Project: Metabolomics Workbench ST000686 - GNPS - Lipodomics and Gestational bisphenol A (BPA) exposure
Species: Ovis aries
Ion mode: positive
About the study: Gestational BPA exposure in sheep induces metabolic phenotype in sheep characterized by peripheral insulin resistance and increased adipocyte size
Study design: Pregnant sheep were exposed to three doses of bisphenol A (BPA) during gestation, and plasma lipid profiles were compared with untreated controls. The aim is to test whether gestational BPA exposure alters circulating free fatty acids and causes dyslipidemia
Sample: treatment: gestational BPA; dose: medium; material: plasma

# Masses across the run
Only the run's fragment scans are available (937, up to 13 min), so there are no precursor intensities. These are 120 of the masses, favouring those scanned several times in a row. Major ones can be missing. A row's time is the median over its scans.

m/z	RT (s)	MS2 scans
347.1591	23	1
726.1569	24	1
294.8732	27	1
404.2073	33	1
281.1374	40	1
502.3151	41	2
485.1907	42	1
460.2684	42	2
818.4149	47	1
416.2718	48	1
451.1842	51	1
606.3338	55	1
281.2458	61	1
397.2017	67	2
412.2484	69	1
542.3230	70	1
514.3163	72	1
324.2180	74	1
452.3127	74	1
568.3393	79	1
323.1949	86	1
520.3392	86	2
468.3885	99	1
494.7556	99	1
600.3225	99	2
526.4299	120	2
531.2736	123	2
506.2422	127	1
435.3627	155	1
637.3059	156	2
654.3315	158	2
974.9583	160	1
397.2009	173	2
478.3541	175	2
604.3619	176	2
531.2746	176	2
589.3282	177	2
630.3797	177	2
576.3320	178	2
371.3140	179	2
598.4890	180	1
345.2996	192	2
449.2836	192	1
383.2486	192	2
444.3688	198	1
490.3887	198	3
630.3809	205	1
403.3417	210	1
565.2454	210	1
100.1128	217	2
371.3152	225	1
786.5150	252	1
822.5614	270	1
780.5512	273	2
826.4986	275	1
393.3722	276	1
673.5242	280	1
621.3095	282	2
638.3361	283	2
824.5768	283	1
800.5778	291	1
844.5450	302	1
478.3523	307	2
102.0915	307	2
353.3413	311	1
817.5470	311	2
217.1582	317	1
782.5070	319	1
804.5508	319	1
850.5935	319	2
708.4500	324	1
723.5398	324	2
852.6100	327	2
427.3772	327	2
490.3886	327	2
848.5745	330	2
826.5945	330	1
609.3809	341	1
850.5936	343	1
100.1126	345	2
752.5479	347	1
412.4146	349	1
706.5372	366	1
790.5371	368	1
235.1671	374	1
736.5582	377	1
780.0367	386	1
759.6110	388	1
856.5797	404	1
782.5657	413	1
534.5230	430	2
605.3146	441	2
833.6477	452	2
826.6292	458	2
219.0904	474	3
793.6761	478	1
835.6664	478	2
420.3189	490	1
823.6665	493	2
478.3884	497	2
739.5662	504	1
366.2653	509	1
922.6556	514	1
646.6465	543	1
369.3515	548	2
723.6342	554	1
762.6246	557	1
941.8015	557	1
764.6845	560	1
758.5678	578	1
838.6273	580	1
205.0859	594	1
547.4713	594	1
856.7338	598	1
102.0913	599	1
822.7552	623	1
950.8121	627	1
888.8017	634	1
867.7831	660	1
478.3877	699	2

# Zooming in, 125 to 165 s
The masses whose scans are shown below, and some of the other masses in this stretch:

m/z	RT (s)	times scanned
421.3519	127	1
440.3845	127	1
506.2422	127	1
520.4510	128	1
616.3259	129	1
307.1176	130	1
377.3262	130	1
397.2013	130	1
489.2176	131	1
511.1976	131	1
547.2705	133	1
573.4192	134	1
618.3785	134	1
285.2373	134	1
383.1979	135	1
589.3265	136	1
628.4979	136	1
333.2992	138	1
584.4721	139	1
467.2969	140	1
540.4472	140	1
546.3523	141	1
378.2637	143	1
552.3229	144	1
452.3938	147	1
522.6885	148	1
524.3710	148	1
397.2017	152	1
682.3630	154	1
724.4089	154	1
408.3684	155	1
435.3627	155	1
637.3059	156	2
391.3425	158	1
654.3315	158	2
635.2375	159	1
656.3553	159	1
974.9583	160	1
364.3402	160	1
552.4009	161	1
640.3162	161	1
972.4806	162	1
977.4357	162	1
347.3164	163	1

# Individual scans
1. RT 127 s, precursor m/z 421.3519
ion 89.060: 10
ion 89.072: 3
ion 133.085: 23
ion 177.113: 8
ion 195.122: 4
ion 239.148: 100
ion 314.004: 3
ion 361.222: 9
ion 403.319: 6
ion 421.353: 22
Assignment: Ion C23H49O6+, likely [M+H]+ of C23H48O6; structure open. Likely class: Organooxygen compounds.
Annotated peaks: m/z 239.148 C10H23O6+ loss of C13H26; m/z 421.353 C23H49O6+ (precursor)
Ranked candidates for C23H48O6 [M+H]+: 2-[2-[2-[2-(2-tridecoxyethoxy)ethoxy]ethoxy]ethoxy]ethanol, CCCCCCCCCCCCCOCCOCCOCCOCCOCCO, p=0.08; CCCCCCCCCCCC(C)OCCOCCOCCOCCOCCO (in silico), p=0.04; none of these, p=0.88

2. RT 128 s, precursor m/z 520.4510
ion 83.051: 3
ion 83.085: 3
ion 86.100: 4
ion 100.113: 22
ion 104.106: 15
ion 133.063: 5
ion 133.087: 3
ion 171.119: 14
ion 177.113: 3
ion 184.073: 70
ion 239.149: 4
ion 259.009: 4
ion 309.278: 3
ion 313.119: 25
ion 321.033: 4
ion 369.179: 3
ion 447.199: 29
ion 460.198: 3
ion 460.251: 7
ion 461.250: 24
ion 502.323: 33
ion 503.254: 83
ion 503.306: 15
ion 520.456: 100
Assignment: Small ions: 104.106 C5H14NO+, 100.113 C6H14N+. Possible markers: 104.106 (choline). No formula scored well. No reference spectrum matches.

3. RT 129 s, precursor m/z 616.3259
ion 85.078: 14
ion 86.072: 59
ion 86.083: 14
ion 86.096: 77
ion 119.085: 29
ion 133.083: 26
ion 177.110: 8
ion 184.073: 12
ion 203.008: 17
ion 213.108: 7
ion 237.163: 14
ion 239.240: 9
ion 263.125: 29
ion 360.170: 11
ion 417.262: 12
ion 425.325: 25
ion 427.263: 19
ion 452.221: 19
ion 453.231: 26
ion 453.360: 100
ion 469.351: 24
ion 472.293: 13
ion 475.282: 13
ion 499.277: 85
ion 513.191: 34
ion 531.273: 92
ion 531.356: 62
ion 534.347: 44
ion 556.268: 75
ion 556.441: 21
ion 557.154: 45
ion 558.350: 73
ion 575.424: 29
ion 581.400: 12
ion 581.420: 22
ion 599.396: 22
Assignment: Small ions: 119.085 C9H11+, 86.096 C5H12N+. No formula scored well. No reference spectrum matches.

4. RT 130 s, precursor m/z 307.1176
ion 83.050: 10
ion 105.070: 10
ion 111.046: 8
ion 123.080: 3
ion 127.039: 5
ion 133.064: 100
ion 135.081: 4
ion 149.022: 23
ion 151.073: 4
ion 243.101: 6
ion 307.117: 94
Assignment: Ion formula C16H19O6+; adduct and structure open.
Annotated peaks: m/z 105.070 C8H9+; m/z 127.039 C6H7O3+ loss of C10H12O3; m/z 133.064 C9H9O+ loss of C7H10O5; m/z 135.081 C9H11O+ loss of C7H8O5; m/z 149.022 C8H5O3+ loss of C8H14O3; m/z 243.101 C15H15O3+ loss of CH2O2 + H2O; m/z 307.117 C16H19O6+ (precursor)

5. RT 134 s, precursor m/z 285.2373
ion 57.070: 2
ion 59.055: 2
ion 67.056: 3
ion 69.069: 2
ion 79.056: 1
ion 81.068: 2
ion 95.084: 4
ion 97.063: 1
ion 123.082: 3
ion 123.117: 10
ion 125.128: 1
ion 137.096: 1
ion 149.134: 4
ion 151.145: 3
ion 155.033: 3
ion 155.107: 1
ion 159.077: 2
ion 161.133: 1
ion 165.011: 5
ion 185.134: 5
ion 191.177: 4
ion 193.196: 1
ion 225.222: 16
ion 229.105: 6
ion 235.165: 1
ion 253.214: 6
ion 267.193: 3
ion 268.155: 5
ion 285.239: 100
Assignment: Small ions: 123.117 C9H15+, 69.069 C5H9+, 57.070 C4H9+. No formula scored well. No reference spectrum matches.

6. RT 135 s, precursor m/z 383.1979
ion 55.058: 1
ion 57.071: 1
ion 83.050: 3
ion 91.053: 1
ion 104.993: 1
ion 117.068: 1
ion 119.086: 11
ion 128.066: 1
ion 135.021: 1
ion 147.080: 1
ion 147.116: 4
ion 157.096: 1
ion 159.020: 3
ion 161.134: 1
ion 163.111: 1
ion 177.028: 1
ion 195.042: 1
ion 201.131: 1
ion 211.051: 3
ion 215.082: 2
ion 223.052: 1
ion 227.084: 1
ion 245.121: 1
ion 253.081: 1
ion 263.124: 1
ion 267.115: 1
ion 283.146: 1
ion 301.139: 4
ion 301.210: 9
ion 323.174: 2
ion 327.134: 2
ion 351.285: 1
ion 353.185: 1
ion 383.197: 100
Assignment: Neutral losses: C4H8 to 327.134. Small ions: 119.086 C9H11+, 83.050 C5H7O+. No formula scored well. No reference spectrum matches.

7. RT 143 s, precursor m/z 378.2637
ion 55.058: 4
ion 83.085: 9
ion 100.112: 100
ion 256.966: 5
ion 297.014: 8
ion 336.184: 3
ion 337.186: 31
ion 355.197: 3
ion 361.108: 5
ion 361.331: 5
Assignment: Small ions: 100.112 C6H14N+, 83.085 C6H11+. No formula scored well. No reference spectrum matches.

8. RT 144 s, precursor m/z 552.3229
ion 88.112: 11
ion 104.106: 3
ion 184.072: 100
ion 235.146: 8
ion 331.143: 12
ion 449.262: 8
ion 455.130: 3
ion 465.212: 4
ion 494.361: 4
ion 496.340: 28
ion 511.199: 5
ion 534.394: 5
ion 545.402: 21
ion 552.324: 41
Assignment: Small ions: 88.112 C5H14N+. Ranked ion formulas (unconfirmed): C33H47NO4P+, score 0.12. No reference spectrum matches.

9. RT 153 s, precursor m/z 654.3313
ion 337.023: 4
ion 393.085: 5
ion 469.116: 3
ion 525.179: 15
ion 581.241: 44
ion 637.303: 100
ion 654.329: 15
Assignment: [M+NH4]+ of C33H50O8P2; best candidate, uncertain: CC(C)(C)c1ccc(OP2(=O)OCC3(CO2)COP(=O)(Oc2ccc(C(C)(C)C)cc2C(C)(C)C)OC3)c(C(C)(C)C)c1.
Annotated peaks: m/z 393.085 C15H23O8P2+; m/z 525.179 C25H35O8P2+ loss of C8H19N; m/z 581.241 C29H43O8P2+ loss of C4H11N; m/z 637.303 C33H51O8P2+ loss of NH3; m/z 654.329 C33H54NO8P2+ (precursor)
Ranked candidates for C33H50O8P2 [M+NH4]+: CC(C)(C)c1ccc(OP2(=O)OCC3(CO2)COP(=O)(Oc2ccc(C(C)(C)C)cc2C(C)(C)C)OC3)c(C(C)(C)C)c1, p=0.63; none of these, p=0.37

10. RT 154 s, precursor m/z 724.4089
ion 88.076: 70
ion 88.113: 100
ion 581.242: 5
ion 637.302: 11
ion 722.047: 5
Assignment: Small ions: 88.113 C5H14N+, 88.076 C4H10NO+. Ranked ion formulas (unconfirmed): C34H62NO15+, score 0.17. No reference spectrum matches.

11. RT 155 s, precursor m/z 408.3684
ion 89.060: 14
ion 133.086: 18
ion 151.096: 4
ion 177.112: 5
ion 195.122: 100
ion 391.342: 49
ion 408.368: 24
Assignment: [M+NH4]+ of C22H46O5; a weak lead is 2-[2-[2-(2-tetradecoxyethoxy)ethoxy]ethoxy]ethanol, CCCCCCCCCCCCCCOCCOCCOCCOCCO or something close to it. Likely class: Organooxygen compounds.
Annotated peaks: m/z 195.122 C8H19O5+; m/z 391.342 C22H47O5+ loss of NH3; m/z 408.368 C22H50NO5+ (precursor)

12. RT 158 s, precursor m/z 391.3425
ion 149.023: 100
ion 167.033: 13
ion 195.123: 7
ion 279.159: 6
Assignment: Appears at about the same time as scan 11, and the two masses fit one molecule, C22H46O5, as [M+NH4]+ there and [M+H]+ here. So this ion is probably C22H47O5+.

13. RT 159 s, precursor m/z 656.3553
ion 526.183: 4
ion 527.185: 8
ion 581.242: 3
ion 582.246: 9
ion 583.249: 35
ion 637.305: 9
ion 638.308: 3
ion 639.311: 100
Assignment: No formula scored well. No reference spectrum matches.

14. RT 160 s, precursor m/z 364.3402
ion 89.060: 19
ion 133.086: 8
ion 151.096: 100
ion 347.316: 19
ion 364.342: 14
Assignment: [M+NH4]+ of C20H42O4; probably 2-[2-(2-tetradecoxyethoxy)ethoxy]ethanol, CCCCCCCCCCCCCCOCCOCCOCCO or a near isomer. Likely class: Organooxygen compounds.
Annotated peaks: m/z 151.096 C6H15O4+; m/z 347.316 C20H43O4+ loss of NH3; m/z 364.342 C20H46NO4+ (precursor)

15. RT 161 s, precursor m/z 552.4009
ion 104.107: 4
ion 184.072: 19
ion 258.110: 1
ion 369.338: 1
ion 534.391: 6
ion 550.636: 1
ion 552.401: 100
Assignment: lysophosphatidylcholine; LPC 20:0; C28H58NO7P; [M+H]+. The spectrum gives chain length, not branching or attachment site.
Annotated peaks: m/z 104.107 C5H14NO+; m/z 184.072 C5H15NO4P+; m/z 534.391 C28H57NO6P+ loss of H2O; m/z 552.401 C28H59NO7P+ (precursor)

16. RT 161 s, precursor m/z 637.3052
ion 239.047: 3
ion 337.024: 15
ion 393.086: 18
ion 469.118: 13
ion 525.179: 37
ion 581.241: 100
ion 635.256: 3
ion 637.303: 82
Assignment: Appears at about the same time as scan 9, and together they fit one molecule, C33H50O8P2, as [M+NH4]+ there and [M+H]+ here. That would make the ion C33H51O8P2+.
Annotated peaks: m/z 393.086 C15H23O8P2+; m/z 469.118 C21H27O8P2+ loss of C12H24; m/z 525.179 C25H35O8P2+ loss of C8H16; m/z 581.241 C29H43O8P2+ loss of C4H8; m/z 637.303 C33H51O8P2+ (precursor)

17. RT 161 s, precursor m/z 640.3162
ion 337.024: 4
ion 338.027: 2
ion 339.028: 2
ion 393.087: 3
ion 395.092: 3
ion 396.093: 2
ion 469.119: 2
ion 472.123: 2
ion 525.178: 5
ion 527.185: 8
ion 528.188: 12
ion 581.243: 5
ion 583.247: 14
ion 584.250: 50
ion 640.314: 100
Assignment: Neutral losses: C4H8 to 584.250, C3H9N to 581.243. Ranked ion formulas (unconfirmed): C28H50NO15+, score 0.46; C29H54NO10S2+, score 0.10. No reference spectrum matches.

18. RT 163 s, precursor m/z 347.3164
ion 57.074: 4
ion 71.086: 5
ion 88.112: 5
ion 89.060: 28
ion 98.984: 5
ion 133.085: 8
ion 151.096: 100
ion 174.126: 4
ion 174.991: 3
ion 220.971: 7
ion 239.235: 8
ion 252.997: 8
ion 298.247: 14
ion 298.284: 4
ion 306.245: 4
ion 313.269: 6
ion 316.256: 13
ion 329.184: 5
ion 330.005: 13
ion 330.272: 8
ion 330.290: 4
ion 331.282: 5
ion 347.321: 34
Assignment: Elutes with scan 14, and the two masses fit one molecule, C20H42O4, as [M+NH4]+ there and [M+H]+ here. So this ion is probably C20H43O4+.
Annotated peaks: m/z 71.086 C5H11+; m/z 151.096 C6H15O4+ loss of C14H28; m/z 331.282 C19H39O4+ loss of CH4
Ranked candidates for C20H42O4 [M+H]+: 2-[2-(2-tetradecoxyethoxy)ethoxy]ethanol, CCCCCCCCCCCCCCOCCOCCOCCO, p=0.44; 2-[2-(2-tetradecan-2-yloxyethoxy)ethoxy]ethanol, CCCCCCCCCCCCC(C)OCCOCCOCCO, p=0.03; none of these, p=0.53

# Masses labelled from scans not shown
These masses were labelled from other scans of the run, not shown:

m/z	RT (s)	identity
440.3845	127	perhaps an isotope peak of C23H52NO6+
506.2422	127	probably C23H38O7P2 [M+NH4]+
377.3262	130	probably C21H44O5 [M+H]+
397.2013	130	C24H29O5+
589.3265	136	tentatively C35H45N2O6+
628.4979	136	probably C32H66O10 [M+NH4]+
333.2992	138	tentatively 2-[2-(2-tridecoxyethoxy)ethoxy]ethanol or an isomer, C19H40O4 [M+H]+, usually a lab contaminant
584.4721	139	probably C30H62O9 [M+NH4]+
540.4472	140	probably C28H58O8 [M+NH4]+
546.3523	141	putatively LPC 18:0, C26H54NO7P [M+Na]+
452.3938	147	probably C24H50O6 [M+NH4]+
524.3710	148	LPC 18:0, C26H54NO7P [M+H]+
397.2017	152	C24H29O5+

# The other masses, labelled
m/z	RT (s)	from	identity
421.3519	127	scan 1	probably C23H48O6 [M+H]+
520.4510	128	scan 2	unlabelled
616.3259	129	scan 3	unlabelled
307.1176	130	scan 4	C16H19O6+
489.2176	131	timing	probably [M+H]+ of the molecule that gives 506.2422 (C23H38O7P2)
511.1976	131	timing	probably [M+Na]+ of the molecule that gives 506.2422 (C23H38O7P2)
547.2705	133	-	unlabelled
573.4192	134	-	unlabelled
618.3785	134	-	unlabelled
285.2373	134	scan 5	unlabelled
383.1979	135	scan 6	unlabelled
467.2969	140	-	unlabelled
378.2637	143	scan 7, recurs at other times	unlabelled (perhaps background, or a peak's tail)
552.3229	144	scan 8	unlabelled
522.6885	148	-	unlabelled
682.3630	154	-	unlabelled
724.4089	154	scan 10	unlabelled
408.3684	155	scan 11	tentatively 2-[2-[2-(2-tetradecoxyethoxy)ethoxy]ethoxy]ethanol or an isomer, C22H46O5 [M+NH4]+, usually a lab contaminant
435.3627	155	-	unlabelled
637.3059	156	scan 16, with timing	probably [M+H]+ of the molecule that gives 654.3315 (C33H50O8P2), usually a lab contaminant
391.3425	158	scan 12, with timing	probably [M+H]+ of the molecule that gives 408.3684 (C22H46O5), usually a lab contaminant
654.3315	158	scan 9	tentatively CC(C)(C)c1ccc(OP2(=O)OCC3(CO2)COP(=O)(Oc2ccc(C(C)(C)C)cc2C(C)(C)C)OC3)c(C(C)(C)C)c1, C33H50O8P2 [M+NH4]+, usually a lab contaminant
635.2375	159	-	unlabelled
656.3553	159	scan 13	unlabelled
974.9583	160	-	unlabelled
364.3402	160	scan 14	likely 2-[2-(2-tetradecoxyethoxy)ethoxy]ethanol or an isomer, C20H42O4 [M+NH4]+, usually a lab contaminant
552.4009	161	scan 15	LPC 20:0, C28H58NO7P [M+H]+
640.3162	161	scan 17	unlabelled
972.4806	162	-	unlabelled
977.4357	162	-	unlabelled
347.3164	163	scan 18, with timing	probably [M+H]+ of the molecule that gives 364.3402 (likely 2-[2-(2-tetradecoxyethoxy)ethoxy]ethanol or an isomer), usually a lab contaminant

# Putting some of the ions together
- At 127 s, 3 masses probably come from one molecule, C23H38O7P2: 506.2422 [M+NH4]+, 489.2176 [M+H]+ and 511.1976 [M+Na]+.
- At 155 s, 2 masses probably come from one molecule, tentatively 2-[2-[2-(2-tetradecoxyethoxy)ethoxy]ethoxy]ethanol or an isomer (C22H46O5), usually a lab contaminant: 408.3684 [M+NH4]+ and 391.3425 [M+H]+.
- At 158 s, 2 masses probably come from one molecule, tentatively CC(C)(C)c1ccc(OP2(=O)OCC3(CO2)COP(=O)(Oc2ccc(C(C)(C)C)cc2C(C)(C)C)OC3)c(C(C)(C)C)c1 (C33H50O8P2), usually a lab contaminant: 654.3315 [M+NH4]+ and 637.3059 [M+H]+.
- At 160 s, 2 masses probably come from one molecule, likely 2-[2-(2-tetradecoxyethoxy)ethoxy]ethanol or an isomer (C20H42O4), usually a lab contaminant: 364.3402 [M+NH4]+ and 347.3164 [M+H]+.